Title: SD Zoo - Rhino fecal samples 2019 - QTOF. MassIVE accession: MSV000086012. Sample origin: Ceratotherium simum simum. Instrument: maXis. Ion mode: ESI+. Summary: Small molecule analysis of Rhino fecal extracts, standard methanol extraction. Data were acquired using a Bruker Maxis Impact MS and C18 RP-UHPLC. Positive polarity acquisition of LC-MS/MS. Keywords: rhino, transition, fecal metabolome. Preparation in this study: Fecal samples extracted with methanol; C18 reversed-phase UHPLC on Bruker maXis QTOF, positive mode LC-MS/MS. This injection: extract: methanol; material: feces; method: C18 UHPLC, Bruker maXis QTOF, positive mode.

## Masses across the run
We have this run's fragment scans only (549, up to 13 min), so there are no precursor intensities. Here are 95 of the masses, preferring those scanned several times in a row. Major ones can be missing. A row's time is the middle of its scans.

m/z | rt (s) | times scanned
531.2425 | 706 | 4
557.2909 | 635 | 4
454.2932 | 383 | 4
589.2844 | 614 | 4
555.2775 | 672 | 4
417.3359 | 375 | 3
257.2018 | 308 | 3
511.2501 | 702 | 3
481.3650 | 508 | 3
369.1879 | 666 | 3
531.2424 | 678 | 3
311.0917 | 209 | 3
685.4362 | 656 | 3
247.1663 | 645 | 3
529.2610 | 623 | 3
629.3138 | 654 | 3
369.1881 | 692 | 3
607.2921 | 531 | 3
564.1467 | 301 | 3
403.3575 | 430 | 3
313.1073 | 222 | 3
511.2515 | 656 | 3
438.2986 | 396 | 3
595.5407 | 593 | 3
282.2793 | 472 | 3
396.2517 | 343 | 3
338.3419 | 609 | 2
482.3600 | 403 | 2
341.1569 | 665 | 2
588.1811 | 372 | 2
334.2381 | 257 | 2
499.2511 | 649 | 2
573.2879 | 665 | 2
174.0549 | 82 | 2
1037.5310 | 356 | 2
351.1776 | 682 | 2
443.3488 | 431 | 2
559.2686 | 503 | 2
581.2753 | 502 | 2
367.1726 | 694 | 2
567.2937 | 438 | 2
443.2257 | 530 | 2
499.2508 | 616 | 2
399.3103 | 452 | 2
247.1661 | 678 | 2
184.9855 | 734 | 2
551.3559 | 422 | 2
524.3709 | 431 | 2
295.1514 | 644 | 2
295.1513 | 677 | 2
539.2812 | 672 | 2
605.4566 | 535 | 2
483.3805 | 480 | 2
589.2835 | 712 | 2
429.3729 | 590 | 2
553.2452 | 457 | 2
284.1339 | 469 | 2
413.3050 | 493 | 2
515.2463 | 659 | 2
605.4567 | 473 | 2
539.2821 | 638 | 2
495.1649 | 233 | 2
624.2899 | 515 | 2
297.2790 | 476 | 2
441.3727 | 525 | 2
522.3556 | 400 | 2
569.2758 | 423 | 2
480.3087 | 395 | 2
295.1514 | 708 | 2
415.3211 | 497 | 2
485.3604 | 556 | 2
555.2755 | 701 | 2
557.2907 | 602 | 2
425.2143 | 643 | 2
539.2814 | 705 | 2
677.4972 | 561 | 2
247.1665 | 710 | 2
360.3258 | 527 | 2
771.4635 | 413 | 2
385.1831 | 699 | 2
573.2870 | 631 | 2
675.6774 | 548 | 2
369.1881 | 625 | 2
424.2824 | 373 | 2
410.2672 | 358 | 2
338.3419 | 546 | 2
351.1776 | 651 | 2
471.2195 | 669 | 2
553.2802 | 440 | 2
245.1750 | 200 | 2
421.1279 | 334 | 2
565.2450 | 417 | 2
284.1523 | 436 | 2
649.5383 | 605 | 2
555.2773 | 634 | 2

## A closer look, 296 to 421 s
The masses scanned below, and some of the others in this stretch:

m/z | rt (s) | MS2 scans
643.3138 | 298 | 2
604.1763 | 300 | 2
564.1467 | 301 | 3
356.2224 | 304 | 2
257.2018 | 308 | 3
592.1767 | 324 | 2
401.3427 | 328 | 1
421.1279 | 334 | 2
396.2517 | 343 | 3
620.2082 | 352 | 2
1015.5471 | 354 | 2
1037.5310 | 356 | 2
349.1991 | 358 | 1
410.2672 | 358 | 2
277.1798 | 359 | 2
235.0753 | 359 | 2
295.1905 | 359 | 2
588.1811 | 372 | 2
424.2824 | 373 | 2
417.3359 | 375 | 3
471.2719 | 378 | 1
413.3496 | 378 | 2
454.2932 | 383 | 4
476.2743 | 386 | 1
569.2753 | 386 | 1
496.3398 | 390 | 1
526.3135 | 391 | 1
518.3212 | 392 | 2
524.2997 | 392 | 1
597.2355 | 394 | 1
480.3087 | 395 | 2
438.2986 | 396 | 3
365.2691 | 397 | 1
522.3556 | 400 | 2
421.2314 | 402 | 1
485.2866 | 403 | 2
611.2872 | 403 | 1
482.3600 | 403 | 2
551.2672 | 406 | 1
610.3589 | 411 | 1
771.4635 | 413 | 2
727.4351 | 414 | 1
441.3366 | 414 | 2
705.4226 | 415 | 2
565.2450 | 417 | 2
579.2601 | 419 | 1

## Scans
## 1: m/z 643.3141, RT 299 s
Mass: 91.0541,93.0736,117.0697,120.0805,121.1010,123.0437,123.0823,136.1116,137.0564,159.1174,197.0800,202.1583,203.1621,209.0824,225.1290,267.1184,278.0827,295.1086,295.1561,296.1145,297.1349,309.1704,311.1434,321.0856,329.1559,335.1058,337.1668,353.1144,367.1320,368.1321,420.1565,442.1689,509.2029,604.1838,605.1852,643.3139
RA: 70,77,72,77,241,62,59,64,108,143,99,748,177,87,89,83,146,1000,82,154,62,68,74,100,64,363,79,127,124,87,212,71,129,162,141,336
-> By mass alone: 159.1174 C12H15+, 121.1010 C9H13+, 120.0805 C8H10N+, 117.0697 C9H9+, 91.0541 C7H7+.

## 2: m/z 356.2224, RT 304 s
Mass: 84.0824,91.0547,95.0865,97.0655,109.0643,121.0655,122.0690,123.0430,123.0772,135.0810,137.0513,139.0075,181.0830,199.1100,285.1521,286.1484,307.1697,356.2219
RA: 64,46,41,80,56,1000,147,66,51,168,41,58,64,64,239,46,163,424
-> Composition C22H30NO3+; not identified further. (p = 1.00).
Fragment ions: 91.0547 C7H7+ | 95.0865 C7H11+ | 97.0655 C6H9O+ | 109.0643 C7H9O+ | 121.0655 C8H9O+ | 135.0810 C9H11O+ | 307.1697 C21H23O2+ | 356.2219 C22H30NO3+ precursor

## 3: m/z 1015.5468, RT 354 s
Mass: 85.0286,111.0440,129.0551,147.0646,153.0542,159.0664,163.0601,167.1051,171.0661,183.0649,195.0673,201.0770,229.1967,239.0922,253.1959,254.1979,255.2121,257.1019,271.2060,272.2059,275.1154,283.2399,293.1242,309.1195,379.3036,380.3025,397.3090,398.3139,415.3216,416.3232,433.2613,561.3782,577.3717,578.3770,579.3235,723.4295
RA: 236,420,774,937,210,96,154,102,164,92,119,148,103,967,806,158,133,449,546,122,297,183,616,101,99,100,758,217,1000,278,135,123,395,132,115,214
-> Ion C51H83O20+, likely [M+H]+ of C51H82O20; structure open. (p = 0.83). Likely class: Steroids and steroid derivatives.
Fragment ions: 85.0286 C4H5O2+ | 111.0440 C6H7O2+ | 129.0551 C6H9O3+ | 147.0646 C6H11O4+ | 153.0542 C8H9O3+ | 163.0601 C6H11O5+ | 171.0661 C8H11O4+ | 183.0649 C9H11O4+ | 201.0770 C9H13O5+ | 239.0922 C12H15O5+ | 253.1959 C19H25+ | 257.1019 C12H17O6+ | 271.2060 C19H27O+ | 293.1242 C12H21O8+ | 309.1195 C12H21O9+ | 415.3216 C27H43O3+ | 561.3782 C33H53O7+ | 579.3235 C24H51O15+

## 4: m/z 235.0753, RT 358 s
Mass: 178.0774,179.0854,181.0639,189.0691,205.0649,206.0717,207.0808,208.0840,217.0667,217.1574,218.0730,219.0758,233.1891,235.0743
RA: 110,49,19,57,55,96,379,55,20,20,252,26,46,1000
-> Tentative composition C16H11O2+. This spectrum alone may not be enough to confirm it. (p = 0.76).
Fragment ions: 178.0774 C14H10+• | 179.0854 C14H11+ loss of C2O2 | 205.0649 C15H9O+ loss of CH2O | 207.0808 C15H11O+ loss of CO | 218.0730 C16H10O+• | 235.0743 C16H11O2+ precursor
Ranked candidates for C16H10O2 [M+H]+: benzo[a]oxanthrene, c1ccc2c(c1)Oc1ccc3ccccc3c1O2, p=29% | benzo[b]oxanthrene, c1ccc2c(c1)Oc1cc3ccccc3cc1O2, p=10% | c1ccc2c(c1)Oc1cccc3cccc(c13)O2, p=4% | other, p=57%

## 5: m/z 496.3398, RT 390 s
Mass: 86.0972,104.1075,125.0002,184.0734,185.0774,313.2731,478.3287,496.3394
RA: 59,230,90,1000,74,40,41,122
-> Fragments are those of a lysophosphatidylcholine. Mass fits LPC 16:0, C24H50NO7P, as [M+H]+.
Fragment ions: 86.0972 C5H12N+ | 104.1075 C5H14NO+ | 125.0002 C2H6O4P+ | 184.0734 C5H15NO4P+ | 313.2731 C19H37O3+ | 478.3287 C24H49NO6P+ loss of H2O | 496.3394 C24H51NO7P+ precursor

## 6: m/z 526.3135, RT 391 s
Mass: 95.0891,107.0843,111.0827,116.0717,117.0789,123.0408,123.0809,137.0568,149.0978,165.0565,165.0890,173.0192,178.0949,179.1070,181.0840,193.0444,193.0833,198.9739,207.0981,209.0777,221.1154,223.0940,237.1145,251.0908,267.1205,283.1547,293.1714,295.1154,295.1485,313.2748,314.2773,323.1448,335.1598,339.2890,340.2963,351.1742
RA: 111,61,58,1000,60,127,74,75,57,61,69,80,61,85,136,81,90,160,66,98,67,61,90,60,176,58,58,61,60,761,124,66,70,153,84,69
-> Tentatively the lipid LPS 18:0 (C24H48NO9P, [M+H]+). A better scan would help confirm this. (p = 0.60).
Fragment ions: 116.0717 C5H10NO2+ | 123.0809 C8H11O+ | 179.1070 C11H15O2+ | 251.0908 C13H15O5+ | 283.1547 C15H23O5+ | 313.2748 C19H37O3+ | 339.2890 C21H39O3+

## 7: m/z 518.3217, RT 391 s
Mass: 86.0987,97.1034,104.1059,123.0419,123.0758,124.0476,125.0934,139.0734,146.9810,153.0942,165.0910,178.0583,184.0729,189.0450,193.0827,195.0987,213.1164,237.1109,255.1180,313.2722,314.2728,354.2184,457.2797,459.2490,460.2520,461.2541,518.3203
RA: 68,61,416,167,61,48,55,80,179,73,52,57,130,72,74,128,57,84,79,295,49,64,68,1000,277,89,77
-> Elutes with scan 5, and together they fit one molecule, C24H50NO7P, as [M+H]+ there and [M+Na]+ here. [M+Na]+ of LPC 16:0, C24H50NO7P. (p = 0.92).
Fragment ions: 125.0934 C6H14NaO+ | 139.0734 C6H12NaO2+ | 146.9810 C2H5NaO4P+ | 165.0910 C10H13O2+ | 354.2184 C17H34NNaO3P+ | 459.2490 C21H41NaO7P+ loss of C3H9N | 518.3203 C24H50NNaO7P+ precursor

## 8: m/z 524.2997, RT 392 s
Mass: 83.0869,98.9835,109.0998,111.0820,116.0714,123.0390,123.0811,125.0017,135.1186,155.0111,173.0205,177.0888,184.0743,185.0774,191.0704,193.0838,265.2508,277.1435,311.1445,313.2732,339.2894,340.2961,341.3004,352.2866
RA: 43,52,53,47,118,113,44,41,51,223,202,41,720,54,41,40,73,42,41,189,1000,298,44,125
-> [M+H]+ of LPS 18:1, C24H46NO9P. (p = 0.94).
Fragment ions: 98.9835 H4O4P+ | 116.0714 C5H10NO2+ | 123.0811 C8H11O+ | 155.0111 C3H8O5P+ | 173.0205 C3H10O6P+ | 184.0743 C5H15NO4P+ | 191.0704 C11H11O3+ | 277.1435 C16H21O4+ | 313.2732 C19H37O3+ | 339.2894 C21H39O3+

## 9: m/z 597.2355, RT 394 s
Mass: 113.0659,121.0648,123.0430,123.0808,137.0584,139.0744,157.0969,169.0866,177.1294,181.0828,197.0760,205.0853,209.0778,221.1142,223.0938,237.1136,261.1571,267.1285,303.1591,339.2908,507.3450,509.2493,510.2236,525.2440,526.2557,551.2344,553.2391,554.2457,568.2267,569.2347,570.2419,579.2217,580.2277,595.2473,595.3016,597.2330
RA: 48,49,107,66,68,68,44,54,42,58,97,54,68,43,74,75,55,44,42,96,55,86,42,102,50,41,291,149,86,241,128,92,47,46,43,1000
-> By mass alone: 169.0866 C9H13O3+, 123.0808 C8H11O+, 121.0648 C8H9O+.

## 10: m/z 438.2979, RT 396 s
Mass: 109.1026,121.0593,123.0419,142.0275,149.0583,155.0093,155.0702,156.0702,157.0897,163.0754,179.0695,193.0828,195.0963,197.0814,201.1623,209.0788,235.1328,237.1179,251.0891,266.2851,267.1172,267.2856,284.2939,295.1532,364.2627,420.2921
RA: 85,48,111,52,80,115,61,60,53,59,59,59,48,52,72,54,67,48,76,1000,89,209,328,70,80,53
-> Probably LPE O-16:1, C21H44NO6P, as [M+H]+. A better scan would help confirm this. (p = 0.71).
Fragment ions: 142.0275 C2H9NO4P+ | 155.0702 C8H11O3+ | 163.0754 C10H11O2+ | 235.1328 C14H19O3+ | 266.2851 C18H36N+ | 364.2627 C18H39NO4P+ loss of C3H6O2

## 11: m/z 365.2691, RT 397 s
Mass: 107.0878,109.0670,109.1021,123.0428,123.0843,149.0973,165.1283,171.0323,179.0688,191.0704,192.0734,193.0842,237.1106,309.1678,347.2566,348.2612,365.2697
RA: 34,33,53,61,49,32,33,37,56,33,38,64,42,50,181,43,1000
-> Composition C22H37O4+; not identified further. A better scan would help confirm this.

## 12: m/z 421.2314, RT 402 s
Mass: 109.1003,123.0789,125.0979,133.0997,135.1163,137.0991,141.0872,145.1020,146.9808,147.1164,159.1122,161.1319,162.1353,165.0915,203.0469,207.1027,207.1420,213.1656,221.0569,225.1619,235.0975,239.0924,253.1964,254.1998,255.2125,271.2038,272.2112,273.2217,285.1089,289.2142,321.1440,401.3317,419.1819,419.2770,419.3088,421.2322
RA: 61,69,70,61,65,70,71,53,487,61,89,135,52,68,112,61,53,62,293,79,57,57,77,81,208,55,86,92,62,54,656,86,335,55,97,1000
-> Tentatively Tri(butoxyethyl)phosphate, CCCCOCCOP(=O)(OCCOCCCC)OCCOCCCC (C18H39O7P, [M+Na]+).

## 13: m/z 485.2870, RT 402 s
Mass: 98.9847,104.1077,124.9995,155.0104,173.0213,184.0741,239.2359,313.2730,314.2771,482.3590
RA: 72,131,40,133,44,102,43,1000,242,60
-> Tentatively the lipid LPG 16:0 (C22H45O9P, [M+H]+). A better scan would help confirm this. (p = 0.53).
Fragment ions: 98.9847 H4O4P+ | 124.9995 C2H6O4P+ | 155.0104 C3H8O5P+ | 173.0213 C3H10O6P+ | 313.2730 C19H37O3+

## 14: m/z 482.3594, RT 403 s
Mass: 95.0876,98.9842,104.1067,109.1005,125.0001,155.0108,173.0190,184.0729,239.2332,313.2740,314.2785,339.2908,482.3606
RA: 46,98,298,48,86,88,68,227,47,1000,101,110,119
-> Ion C24H53NO6P+, likely [M+H]+ of C24H52NO6P; structure open. (p = 0.96). Likely class: Glycerophospholipids.
Fragment ions: 98.9842 H4O4P+ | 104.1067 C5H14NO+ | 109.1005 C8H13+ | 125.0001 C2H6O4P+ | 155.0108 C3H8O5P+ | 184.0729 C5H15NO4P+ | 313.2740 C19H37O3+ | 339.2908 C21H39O3+ | 482.3606 C24H53NO6P+ precursor

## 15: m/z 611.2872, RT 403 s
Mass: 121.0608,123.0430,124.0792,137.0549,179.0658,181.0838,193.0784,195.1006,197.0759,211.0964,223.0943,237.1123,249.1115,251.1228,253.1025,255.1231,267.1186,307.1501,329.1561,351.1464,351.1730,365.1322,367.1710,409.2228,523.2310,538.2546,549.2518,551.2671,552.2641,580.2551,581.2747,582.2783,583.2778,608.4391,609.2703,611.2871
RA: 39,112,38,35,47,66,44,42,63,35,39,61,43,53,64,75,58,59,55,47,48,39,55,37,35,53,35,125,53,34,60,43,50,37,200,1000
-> Tentative composition C35H39N4O6+. (p = 0.73). Likely class: Tetrapyrroles and derivatives. A better scan would help confirm this.
Fragment ions: 121.0608 C3H9N2O3+ | 211.0964 C11H15O4+ | 253.1025 C20H13+ | 351.1464 C19H19N4O3+ | 351.1730 C24H21N3+• | 367.1710 C26H23O2+ | 409.2228 C23H29N4O3+ | 551.2671 C33H35N4O4+ loss of C2H4O2 | 552.2641 C34H36N2O5+• | 581.2747 C34H37N4O5+ loss of CH2O | 611.2871 C35H39N4O6+ precursor

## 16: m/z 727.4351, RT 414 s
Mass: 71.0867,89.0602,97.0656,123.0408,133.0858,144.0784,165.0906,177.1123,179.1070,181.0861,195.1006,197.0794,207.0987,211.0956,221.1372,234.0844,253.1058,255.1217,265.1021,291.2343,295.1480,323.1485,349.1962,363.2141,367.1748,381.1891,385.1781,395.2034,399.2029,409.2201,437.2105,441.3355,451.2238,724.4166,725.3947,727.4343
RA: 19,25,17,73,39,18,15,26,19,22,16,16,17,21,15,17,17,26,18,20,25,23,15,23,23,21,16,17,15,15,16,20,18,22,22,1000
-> By mass alone: 133.0858 C6H13O3+, 89.0602 C4H9O2+.

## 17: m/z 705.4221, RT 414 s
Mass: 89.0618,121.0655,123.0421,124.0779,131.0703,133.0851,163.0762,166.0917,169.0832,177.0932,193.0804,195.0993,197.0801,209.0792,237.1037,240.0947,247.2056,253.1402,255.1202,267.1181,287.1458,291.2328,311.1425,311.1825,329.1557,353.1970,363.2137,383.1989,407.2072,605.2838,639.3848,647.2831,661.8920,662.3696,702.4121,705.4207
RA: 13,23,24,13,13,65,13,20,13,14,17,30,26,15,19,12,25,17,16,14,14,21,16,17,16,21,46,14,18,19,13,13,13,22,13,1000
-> By mass alone: 131.0703 C6H11O3+, 121.0655 C8H9O+.

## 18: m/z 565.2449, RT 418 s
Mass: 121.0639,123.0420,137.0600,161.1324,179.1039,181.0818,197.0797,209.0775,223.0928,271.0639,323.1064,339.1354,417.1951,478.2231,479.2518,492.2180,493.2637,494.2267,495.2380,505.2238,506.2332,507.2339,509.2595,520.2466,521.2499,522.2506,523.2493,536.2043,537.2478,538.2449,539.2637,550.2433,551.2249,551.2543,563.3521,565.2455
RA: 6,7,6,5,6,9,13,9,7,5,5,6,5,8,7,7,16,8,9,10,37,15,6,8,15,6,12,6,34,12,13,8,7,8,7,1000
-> Tentative composition C33H33N4O5+.

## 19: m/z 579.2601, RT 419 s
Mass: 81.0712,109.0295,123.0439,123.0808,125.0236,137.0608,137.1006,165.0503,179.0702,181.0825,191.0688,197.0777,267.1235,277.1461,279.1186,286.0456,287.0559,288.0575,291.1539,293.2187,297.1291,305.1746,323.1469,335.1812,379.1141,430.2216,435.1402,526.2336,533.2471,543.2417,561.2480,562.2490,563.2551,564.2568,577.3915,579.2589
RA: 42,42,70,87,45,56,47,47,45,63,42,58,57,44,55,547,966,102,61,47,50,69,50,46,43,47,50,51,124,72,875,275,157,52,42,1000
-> By mass alone: 123.0808 C8H11O+. Ranked ion formulas (unconfirmed): C32H34F3N4O3+ 0.10.

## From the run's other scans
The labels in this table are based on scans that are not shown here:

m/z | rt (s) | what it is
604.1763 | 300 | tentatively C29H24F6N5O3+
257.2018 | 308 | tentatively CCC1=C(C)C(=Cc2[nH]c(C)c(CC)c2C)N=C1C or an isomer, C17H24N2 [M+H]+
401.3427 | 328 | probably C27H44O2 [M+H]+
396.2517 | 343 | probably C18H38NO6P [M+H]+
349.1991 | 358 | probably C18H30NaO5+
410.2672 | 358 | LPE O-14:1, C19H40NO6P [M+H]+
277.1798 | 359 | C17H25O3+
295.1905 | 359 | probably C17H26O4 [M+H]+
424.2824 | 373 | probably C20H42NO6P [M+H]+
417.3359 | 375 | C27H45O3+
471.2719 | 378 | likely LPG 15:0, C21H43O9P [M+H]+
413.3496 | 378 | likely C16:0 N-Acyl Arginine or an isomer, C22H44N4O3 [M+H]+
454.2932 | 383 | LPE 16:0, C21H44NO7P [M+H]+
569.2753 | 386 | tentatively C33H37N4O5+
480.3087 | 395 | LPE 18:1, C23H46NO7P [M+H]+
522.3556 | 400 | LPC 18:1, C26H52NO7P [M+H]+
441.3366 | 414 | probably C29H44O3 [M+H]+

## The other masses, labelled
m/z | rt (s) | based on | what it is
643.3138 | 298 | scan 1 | unknown
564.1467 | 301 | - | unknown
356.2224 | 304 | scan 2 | C22H30NO3+
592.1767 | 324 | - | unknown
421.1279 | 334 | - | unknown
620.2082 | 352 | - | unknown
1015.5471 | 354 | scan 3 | probably C51H82O20 [M+H]+
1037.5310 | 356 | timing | probably [M+Na]+ of the molecule that gives 1015.5471 (C51H82O20)
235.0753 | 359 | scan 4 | tentatively C16H11O2+
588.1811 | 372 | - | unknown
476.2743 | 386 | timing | probably [M+Na]+ of the molecule that gives 454.2932 (LPE 16:0)
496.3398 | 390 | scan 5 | LPC 16:0, C24H50NO7P [M+H]+
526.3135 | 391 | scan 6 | tentatively LPS 18:0, C24H48NO9P [M+H]+
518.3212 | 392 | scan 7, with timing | probably [M+Na]+ of the molecule that gives 496.3398 (LPC 16:0)
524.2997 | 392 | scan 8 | LPS 18:1, C24H46NO9P [M+H]+
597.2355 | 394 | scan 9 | unknown
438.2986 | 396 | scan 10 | likely LPE O-16:1, C21H44NO6P [M+H]+
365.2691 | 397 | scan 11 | probably C22H37O4+
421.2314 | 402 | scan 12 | tentatively Tri(butoxyethyl)phosphate, C18H39O7P [M+Na]+, usually a lab contaminant
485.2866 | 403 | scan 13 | tentatively LPG 16:0, C22H45O9P [M+H]+
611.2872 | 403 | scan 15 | tentatively C35H39N4O6+
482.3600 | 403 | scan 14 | probably C24H52NO6P [M+H]+
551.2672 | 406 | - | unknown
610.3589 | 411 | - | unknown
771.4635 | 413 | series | probably a PEG-type polymer or detergent, in a series 44.026 Da apart in neutral mass
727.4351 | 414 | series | probably a PEG-type polymer or detergent, in a series 44.026 Da apart in neutral mass
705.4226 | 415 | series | probably a PEG-type polymer or detergent, in a series 44.026 Da apart in neutral mass
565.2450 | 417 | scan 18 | tentatively C33H33N4O5+
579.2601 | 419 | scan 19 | unknown

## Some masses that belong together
- At 354 s, 2 masses probably come from one molecule, C51H82O20: 1015.5471 [M+H]+ and 1037.5310 [M+Na]+.
- At 383 s, 2 masses probably come from one molecule, LPE 16:0 (C21H44NO7P): 454.2932 [M+H]+ and 476.2743 [M+Na]+.
- At 390 s, 2 masses probably come from one molecule, LPC 16:0 (C24H50NO7P): 496.3398 [M+H]+ and 518.3212 [M+Na]+.